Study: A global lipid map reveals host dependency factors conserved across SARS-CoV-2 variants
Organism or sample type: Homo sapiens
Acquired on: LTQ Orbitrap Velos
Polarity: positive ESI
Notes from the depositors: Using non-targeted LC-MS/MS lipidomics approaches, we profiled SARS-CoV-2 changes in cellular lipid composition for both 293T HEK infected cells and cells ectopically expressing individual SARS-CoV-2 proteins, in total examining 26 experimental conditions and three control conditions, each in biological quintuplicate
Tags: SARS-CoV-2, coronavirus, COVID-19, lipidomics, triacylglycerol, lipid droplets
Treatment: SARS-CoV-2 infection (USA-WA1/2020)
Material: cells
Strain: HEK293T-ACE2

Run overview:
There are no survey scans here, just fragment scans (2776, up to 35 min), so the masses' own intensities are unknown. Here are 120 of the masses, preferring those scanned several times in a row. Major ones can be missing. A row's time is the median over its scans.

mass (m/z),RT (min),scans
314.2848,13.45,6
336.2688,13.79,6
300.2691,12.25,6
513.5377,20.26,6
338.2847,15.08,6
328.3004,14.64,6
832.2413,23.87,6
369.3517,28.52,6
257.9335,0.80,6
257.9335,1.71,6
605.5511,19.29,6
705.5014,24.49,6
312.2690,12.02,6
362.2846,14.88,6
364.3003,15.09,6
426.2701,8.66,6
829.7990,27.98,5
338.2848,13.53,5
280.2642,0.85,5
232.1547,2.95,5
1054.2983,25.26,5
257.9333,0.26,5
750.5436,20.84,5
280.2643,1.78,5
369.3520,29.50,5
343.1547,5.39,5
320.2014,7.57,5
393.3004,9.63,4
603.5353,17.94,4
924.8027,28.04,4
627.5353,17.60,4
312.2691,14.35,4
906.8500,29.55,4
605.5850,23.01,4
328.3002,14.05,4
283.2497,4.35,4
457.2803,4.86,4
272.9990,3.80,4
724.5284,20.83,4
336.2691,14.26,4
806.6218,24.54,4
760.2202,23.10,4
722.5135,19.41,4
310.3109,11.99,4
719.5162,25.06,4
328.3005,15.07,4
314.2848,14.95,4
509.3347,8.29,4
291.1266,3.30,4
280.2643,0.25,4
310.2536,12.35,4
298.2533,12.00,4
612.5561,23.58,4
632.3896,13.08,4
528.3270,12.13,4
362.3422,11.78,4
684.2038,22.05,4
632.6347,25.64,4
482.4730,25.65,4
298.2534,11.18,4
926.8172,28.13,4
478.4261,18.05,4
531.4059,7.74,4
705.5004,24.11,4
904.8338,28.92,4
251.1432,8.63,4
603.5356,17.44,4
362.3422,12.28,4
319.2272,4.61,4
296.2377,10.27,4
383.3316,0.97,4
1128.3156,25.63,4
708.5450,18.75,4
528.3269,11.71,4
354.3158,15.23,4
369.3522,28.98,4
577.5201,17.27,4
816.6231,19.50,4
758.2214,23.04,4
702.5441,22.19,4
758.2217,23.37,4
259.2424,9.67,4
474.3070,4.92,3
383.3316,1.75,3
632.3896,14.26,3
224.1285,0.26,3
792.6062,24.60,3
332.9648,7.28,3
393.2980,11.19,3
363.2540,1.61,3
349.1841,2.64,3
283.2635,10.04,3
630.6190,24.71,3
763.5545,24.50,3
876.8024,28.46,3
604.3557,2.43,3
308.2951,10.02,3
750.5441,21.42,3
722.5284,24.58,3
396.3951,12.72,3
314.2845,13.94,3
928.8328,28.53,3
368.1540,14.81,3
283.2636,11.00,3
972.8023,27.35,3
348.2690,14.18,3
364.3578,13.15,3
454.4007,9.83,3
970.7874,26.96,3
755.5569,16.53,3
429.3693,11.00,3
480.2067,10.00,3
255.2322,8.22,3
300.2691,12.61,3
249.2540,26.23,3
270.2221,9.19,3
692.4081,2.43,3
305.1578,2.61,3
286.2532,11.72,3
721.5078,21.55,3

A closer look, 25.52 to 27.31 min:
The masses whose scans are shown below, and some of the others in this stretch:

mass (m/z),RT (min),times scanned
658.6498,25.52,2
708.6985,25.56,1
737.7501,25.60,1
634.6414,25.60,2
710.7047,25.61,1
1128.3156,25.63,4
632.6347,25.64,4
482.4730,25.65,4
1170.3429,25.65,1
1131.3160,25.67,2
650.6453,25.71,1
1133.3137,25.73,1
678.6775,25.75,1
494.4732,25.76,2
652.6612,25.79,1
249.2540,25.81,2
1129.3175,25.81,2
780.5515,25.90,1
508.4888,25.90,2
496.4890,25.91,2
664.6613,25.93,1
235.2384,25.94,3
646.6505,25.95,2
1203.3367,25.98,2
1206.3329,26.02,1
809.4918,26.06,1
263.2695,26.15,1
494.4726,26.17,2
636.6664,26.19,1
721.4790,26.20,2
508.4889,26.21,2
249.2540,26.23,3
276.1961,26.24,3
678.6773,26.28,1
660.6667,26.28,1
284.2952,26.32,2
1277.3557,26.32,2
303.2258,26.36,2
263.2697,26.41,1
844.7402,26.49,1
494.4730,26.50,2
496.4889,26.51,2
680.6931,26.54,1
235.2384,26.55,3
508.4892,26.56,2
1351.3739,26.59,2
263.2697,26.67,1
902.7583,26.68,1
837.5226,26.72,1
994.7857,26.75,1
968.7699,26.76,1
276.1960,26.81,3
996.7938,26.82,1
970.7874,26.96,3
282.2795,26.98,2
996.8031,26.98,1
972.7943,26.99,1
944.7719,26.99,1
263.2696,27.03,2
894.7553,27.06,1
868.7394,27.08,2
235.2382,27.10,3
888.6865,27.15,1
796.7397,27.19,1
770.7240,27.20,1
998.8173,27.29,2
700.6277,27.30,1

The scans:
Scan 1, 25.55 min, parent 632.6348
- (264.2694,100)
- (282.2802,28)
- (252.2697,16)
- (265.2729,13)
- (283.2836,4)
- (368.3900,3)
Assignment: Cer 18:1;O2/24:0, C42H83NO3, [M+H-H2O]+; ceramide by its class-specific fragments. Double-bond positions are not determined.
Peaks: 282.2802 = C18H36NO+; 264.2694 = C18H34N+; 252.2697 = C17H34N+

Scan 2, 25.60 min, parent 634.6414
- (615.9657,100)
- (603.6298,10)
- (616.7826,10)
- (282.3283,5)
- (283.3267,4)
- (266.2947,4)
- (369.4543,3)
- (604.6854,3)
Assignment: Ion formula C42H82NO2+; adduct and structure open. The selected precursor is its M+2 isotope peak.

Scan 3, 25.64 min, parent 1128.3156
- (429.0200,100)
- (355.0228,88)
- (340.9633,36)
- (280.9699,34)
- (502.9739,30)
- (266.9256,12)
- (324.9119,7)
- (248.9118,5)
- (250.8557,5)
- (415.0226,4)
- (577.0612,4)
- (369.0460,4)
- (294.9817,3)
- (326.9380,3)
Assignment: Likely siloxane background ion. This scan alone may not settle the call.

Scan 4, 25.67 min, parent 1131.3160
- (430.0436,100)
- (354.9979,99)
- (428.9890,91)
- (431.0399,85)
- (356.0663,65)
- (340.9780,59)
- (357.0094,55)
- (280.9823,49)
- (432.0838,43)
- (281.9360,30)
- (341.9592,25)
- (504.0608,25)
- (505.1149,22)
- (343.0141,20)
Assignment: Likely siloxane background ion. This scan alone may not settle the call.

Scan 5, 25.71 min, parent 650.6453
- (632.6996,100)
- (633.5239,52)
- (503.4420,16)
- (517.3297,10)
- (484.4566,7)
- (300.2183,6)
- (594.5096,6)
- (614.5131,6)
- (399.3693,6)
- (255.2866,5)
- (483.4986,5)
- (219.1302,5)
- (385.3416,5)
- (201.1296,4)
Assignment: Best ion formula, uncertain: C42H84NO3+. This scan alone may not settle the call. Some main peaks are unassigned, so the spectrum may be mixed.

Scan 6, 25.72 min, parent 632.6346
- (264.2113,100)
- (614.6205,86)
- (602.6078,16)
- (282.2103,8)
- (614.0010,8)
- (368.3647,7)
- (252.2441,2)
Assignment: Ion formula C42H82NO2+; adduct and structure open. This scan alone may not settle the call. Some main peaks are unassigned, so the spectrum may be mixed.

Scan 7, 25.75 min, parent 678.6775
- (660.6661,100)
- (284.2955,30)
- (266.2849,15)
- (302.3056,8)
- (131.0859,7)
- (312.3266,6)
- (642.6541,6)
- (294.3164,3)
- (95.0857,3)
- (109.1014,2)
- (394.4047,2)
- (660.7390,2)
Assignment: Likely formula C44H87NO3 ([M+H]+, ion C44H88NO3+). Class: Sphingolipids.
Peaks: 660.6661 = C44H86NO2+ (H2O lost); 642.6541 = C44H84NO+ (2 H2O lost); 312.3266 = C20H42NO+; 302.3056 = C18H40NO2+; 284.2955 = C18H38NO+; 266.2849 = C18H36N+; 131.0859 = C10H11+

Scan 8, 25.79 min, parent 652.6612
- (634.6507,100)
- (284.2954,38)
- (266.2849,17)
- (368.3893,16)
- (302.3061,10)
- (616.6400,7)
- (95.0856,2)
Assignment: Lipid Cer 42:0;O2 (C42H85NO3, [M+H]+), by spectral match. Sum composition; the individual chains are not resolved. Class: ceramide.
Peaks: 634.6507 = C42H84NO2+ (H2O lost); 616.6400 = C42H82NO+ (2 H2O lost); 368.3893 = C24H50NO+; 302.3061 = C18H40NO2+; 284.2954 = C18H38NO+; 266.2849 = C18H36N+; 95.0856 = C7H11+

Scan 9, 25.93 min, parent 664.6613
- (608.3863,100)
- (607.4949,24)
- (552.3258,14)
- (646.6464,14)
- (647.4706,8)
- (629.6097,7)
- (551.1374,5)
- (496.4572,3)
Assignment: Best ion formula, uncertain: C43H86NO3+. Some main peaks are unassigned, so the spectrum may be mixed.

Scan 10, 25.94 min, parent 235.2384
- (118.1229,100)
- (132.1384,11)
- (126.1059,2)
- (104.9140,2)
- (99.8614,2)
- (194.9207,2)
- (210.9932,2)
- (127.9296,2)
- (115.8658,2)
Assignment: Ion formula C12H31N2O2+; adduct and structure open. This scan alone may not settle the call.
Peaks: 132.1384 = C7H18NO+; 118.1229 = C6H16NO+

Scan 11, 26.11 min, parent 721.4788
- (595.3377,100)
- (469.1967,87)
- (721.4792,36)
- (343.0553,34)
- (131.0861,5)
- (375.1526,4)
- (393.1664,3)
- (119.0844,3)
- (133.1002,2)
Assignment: Fragments with one fitting formula: 131.0861 C10H11+. Candidate ion formulas, none certain: C39H71NaO8P+ 0.37.

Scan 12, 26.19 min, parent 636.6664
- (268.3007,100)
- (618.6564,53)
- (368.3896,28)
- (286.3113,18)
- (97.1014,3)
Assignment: [M+H]+ of C42H85NO2; a weak lead is N-[(2S,3R)-3-hydroxyoctadecan-2-yl]tetracosanamide, CCCCCCCCCCCCCCCCCCCCCCCC(=O)NC(C)C(O)CCCCCCCCCCCCCCC or something close to it.
Peaks: 618.6564 = C42H84NO+ (H2O lost); 368.3896 = C24H50NO+; 286.3113 = C18H40NO+; 268.3007 = C18H38N+

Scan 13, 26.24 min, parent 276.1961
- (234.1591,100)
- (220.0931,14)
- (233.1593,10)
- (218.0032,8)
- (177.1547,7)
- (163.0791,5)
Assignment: Ion formula C17H26NO2+; adduct and structure open. This scan alone may not settle the call.

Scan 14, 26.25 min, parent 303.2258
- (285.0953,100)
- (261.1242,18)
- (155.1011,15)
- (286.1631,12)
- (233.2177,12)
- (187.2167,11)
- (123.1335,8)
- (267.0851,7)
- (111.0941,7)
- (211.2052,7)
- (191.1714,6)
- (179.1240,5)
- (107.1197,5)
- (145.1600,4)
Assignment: Best ion formula, uncertain: C13H32N2NaO4+. Another ion of the same compound would help confirm this. Some main peaks are unassigned, so the spectrum may be mixed.

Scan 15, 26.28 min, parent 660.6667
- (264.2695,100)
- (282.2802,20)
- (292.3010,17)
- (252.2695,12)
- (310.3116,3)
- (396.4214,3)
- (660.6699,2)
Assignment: The fragments point to ceramide: Cer 18:1;O2/26:0, C44H87NO3, [M+H-H2O]+.
Peaks: 660.6699 = C44H86NO2+ (precursor); 292.3010 = C20H38N+; 282.2802 = C18H36NO+; 264.2695 = C18H34N+; 252.2695 = C17H34N+

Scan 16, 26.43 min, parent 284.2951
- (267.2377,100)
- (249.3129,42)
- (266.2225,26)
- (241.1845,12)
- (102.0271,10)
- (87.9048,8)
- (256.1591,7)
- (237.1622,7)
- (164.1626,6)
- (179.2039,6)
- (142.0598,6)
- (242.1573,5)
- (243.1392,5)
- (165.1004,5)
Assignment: Best ion formula, uncertain: C18H38NO+. Some main peaks are unassigned, so the spectrum may be mixed.

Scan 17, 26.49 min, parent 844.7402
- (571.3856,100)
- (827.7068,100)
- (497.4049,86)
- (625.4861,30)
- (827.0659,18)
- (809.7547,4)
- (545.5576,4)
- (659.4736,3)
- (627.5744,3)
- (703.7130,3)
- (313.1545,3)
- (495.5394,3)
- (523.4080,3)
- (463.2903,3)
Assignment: Best ion formula, uncertain: C53H98NO6+.

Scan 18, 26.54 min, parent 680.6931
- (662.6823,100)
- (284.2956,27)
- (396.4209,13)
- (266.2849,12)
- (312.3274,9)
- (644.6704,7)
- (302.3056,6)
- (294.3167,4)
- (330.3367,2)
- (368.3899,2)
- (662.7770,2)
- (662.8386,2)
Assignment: Likely the lipid Cer 44:0;O2 (C44H89NO3, [M+H]+).
Peaks: 662.6823 = C44H88NO2+ (H2O lost); 644.6704 = C44H86NO+ (2 H2O lost); 396.4209 = C26H54NO+; 312.3274 = C20H42NO+; 302.3056 = C18H40NO2+; 294.3167 = C20H40N+; 284.2956 = C18H38NO+; 266.2849 = C18H36N+

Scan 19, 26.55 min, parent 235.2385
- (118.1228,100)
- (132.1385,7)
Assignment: Ion formula C12H31N2O2+; adduct and structure open. This scan alone may not settle the call.
Peaks: 132.1385 = C7H18NO+; 118.1228 = C6H16NO+

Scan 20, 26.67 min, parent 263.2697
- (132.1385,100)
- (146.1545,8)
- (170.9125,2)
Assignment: Best ion formula, uncertain: C14H35N2O2+. This scan alone may not settle the call.
Peaks: 146.1545 = C8H20NO+; 132.1385 = C7H18NO+

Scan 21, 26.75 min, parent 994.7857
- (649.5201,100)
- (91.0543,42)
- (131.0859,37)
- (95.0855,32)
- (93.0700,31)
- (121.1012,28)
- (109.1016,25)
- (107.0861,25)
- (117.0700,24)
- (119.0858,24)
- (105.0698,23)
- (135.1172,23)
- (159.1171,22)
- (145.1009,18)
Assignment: triacylglycerol; TG 62:13; C65H100O6; [M+NH4]+.
Peaks: 649.5201 = C43H69O4+; 159.1171 = C12H15+; 145.1009 = C11H13+; 135.1172 = C10H15+; 131.0859 = C10H11+; 121.1012 = C9H13+; 119.0858 = C9H11+; 117.0700 = C9H9+; 109.1016 = C8H13+; 107.0861 = C8H11+; 105.0698 = C8H9+; 95.0855 = C7H11+; 93.0700 = C7H9+; 91.0543 = C7H7+

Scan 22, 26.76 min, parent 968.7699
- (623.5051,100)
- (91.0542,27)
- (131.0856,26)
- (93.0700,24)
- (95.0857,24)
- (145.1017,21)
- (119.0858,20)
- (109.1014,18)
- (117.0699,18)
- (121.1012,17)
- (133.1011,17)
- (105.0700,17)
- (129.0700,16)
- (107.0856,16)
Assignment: [M+NH4]+ of TG 60:12, C63H98O6; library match, given at the level the spectrum supports. (triacylglycerol).
Peaks: 623.5051 = C41H67O4+; 145.1017 = C11H13+; 133.1011 = C10H13+; 131.0856 = C10H11+; 129.0700 = C10H9+; 121.1012 = C9H13+; 119.0858 = C9H11+; 117.0699 = C9H9+; 109.1014 = C8H13+; 107.0856 = C8H11+; 105.0700 = C8H9+; 95.0857 = C7H11+; 93.0700 = C7H9+; 91.0542 = C7H7+

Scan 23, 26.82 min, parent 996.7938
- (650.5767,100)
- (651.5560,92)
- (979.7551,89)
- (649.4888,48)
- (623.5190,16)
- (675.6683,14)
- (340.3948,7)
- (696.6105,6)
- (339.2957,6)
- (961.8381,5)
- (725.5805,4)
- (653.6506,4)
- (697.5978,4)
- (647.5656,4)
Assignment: Best ion formula, uncertain: C65H104NO6+. The selected precursor is its M+2 isotope peak.

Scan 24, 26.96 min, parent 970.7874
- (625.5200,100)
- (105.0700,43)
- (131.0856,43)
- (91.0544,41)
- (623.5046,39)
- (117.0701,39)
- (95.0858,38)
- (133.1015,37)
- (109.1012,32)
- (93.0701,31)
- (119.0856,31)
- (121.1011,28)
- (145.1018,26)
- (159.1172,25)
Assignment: Level 3: TG 60:11 | C63H100O6 | [M+NH4]+.
Peaks: 625.5200 = C41H69O4+; 623.5046 = C41H67O4+; 159.1172 = C12H15+; 145.1018 = C11H13+; 133.1015 = C10H13+; 131.0856 = C10H11+; 121.1011 = C9H13+; 119.0856 = C9H11+; 117.0701 = C9H9+; 109.1012 = C8H13+; 105.0700 = C8H9+; 95.0858 = C7H11+; 93.0701 = C7H9+; 91.0544 = C7H7+

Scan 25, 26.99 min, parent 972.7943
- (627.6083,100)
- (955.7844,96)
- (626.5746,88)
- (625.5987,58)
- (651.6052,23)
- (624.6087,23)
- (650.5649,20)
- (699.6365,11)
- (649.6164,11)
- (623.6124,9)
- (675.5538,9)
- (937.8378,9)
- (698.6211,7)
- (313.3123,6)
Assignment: Best ion formula, uncertain: C63H104NO6+. The selected precursor is its M+2 isotope peak.

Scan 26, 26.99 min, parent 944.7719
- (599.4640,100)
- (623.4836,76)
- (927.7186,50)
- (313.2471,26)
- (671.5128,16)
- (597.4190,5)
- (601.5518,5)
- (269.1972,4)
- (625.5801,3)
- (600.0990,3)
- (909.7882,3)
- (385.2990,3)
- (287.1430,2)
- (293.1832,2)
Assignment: Best ion formula, uncertain: C61H102NO6+. This scan alone may not settle the call. Some main peaks are unassigned, so the spectrum may be mixed.

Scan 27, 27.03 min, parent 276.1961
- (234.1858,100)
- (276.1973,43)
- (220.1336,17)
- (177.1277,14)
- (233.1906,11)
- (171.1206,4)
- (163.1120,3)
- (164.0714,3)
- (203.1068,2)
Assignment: Ion formula C17H26NO2+; adduct and structure open.
Peaks: 276.1973 = C17H26NO2+ (precursor); 234.1858 = C15H24NO+ (C2H2O lost); 233.1906 = C16H25O+ (HNCO lost); 220.1336 = C13H18NO2+ (C4H8 lost); 177.1277 = C12H17O+ (C5H9NO lost)

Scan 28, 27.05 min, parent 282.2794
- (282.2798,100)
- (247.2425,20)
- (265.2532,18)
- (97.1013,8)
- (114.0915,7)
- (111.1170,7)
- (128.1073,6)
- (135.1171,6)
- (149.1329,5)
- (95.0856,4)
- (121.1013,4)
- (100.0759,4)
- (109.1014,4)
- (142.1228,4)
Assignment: C18H35NO, seen as [M+H]+: FA 18:1 amide. (fatty acid amide).
Peaks: 282.2798 = C18H36NO+ (precursor); 265.2532 = C18H33O+ (NH3 lost); 247.2425 = C18H31+ (H2O + NH3 lost); 149.1329 = C11H17+; 142.1228 = C8H16NO+; 135.1171 = C10H15+; 128.1073 = C7H14NO+; 121.1013 = C9H13+; 114.0915 = C6H12NO+; 111.1170 = C8H15+; 109.1014 = C8H13+; 100.0759 = C5H10NO+; 97.1013 = C7H13+; 95.0856 = C7H11+

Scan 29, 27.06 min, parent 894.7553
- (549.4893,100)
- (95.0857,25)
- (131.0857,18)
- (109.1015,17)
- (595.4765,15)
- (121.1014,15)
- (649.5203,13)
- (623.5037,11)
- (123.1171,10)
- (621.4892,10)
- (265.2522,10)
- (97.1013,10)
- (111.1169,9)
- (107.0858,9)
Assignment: Level 3: TG 54:7 | C57H96O6 | [M+NH4]+.
Peaks: 649.5203 = C43H69O4+; 623.5037 = C41H67O4+; 621.4892 = C41H65O4+; 549.4893 = C35H65O4+; 265.2522 = C18H33O+; 131.0857 = C10H11+; 123.1171 = C9H15+; 121.1014 = C9H13+; 111.1169 = C8H15+; 109.1015 = C8H13+; 107.0858 = C8H11+; 97.1013 = C7H13+; 95.0857 = C7H11+

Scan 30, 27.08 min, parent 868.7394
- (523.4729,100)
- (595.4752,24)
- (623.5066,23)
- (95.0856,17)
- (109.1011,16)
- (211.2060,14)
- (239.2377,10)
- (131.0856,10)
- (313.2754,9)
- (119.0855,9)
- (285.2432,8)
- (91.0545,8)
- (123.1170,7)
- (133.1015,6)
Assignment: triacylglycerol; TG 52:6; C55H94O6; [M+NH4]+. Only the total of carbons and double bonds is known.
Peaks: 623.5066 = C41H67O4+; 595.4752 = C39H63O4+; 523.4729 = C33H63O4+; 285.2432 = C17H33O3+; 239.2377 = C16H31O+; 211.2060 = C14H27O+; 133.1015 = C10H13+; 131.0856 = C10H11+; 123.1170 = C9H15+; 119.0855 = C9H11+; 109.1011 = C8H13+; 95.0856 = C7H11+; 91.0545 = C7H7+

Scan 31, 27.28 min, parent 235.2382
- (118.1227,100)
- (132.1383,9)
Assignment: Ion formula C12H31N2O2+; adduct and structure open.
Peaks: 132.1383 = C7H18NO+; 118.1227 = C6H16NO+

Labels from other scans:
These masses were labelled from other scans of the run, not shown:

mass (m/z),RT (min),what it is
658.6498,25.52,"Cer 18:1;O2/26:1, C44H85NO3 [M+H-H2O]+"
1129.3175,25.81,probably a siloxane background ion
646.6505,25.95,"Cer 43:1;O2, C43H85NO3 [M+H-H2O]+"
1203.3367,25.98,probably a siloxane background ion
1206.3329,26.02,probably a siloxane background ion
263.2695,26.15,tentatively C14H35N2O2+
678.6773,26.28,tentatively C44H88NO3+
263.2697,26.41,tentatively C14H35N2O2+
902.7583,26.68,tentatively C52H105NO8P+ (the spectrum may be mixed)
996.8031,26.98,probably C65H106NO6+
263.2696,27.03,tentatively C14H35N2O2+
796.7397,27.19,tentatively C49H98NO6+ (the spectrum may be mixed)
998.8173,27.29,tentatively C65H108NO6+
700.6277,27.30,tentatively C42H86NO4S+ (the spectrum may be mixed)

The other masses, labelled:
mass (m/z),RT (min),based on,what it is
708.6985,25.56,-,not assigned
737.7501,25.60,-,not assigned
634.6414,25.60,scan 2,perhaps an isotope peak of C42H82NO2+
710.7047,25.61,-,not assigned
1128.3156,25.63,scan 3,probably a siloxane background ion
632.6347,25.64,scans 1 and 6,"Cer 18:1;O2/24:0, C42H83NO3 [M+H-H2O]+"
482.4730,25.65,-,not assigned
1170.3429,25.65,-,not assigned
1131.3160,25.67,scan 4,probably a siloxane background ion
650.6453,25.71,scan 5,tentatively C42H84NO3+ (the spectrum may be mixed)
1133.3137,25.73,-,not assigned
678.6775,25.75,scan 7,probably C44H87NO3 [M+H]+
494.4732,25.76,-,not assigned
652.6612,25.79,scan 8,"putatively Cer 42:0;O2, C42H85NO3 [M+H]+"
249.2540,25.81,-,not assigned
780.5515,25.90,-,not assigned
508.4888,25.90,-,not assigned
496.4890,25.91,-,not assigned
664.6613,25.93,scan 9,tentatively C43H86NO3+ (the spectrum may be mixed)
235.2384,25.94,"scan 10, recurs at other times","probably C12H31N2O2+ (perhaps background, or a peak's tail)"
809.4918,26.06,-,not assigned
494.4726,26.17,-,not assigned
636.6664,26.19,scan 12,"tentatively N-[(2S,3R)-3-hydroxyoctadecan-2-yl]tetracosanamide or an isomer, C42H85NO2 [M+H]+"
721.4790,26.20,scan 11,not assigned
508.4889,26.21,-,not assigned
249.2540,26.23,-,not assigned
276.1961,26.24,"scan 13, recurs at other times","probably C17H26NO2+ (perhaps background, or a peak's tail)"
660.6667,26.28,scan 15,"Cer 18:1;O2/26:0, C44H87NO3 [M+H-H2O]+"
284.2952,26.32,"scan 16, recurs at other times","tentatively C18H38NO+ (the spectrum may be mixed) (perhaps background, or a peak's tail)"
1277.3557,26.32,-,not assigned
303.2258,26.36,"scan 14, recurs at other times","tentatively C13H32N2NaO4+ (the spectrum may be mixed) (perhaps background, or a peak's tail)"
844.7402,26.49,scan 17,tentatively C53H98NO6+
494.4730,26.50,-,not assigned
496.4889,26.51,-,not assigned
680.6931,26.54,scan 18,"likely Cer 44:0;O2, C44H89NO3 [M+H]+"
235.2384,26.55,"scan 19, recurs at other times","probably C12H31N2O2+ (perhaps background, or a peak's tail)"
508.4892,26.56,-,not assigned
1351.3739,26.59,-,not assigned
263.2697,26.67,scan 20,tentatively C14H35N2O2+
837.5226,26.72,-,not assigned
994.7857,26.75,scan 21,"TG 62:13, C65H100O6 [M+NH4]+"
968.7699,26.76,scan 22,"putatively TG 60:12, C63H98O6 [M+NH4]+"
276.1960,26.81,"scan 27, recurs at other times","C17H26NO2+ (perhaps background, or a peak's tail)"
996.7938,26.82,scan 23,perhaps an isotope peak of C65H104NO6+
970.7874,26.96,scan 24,"TG 60:11, C63H100O6 [M+NH4]+"
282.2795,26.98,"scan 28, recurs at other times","putatively FA 18:1 amide, C18H35NO [M+H]+, usually a lab contaminant (perhaps background, or a peak's tail)"
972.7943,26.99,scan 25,perhaps an isotope peak of C63H104NO6+
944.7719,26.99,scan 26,tentatively C61H102NO6+ (the spectrum may be mixed)
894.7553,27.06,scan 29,"TG 54:7, C57H96O6 [M+NH4]+"
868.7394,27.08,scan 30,"TG 52:6, C55H94O6 [M+NH4]+"
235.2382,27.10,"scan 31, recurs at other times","C12H31N2O2+ (perhaps background, or a peak's tail)"
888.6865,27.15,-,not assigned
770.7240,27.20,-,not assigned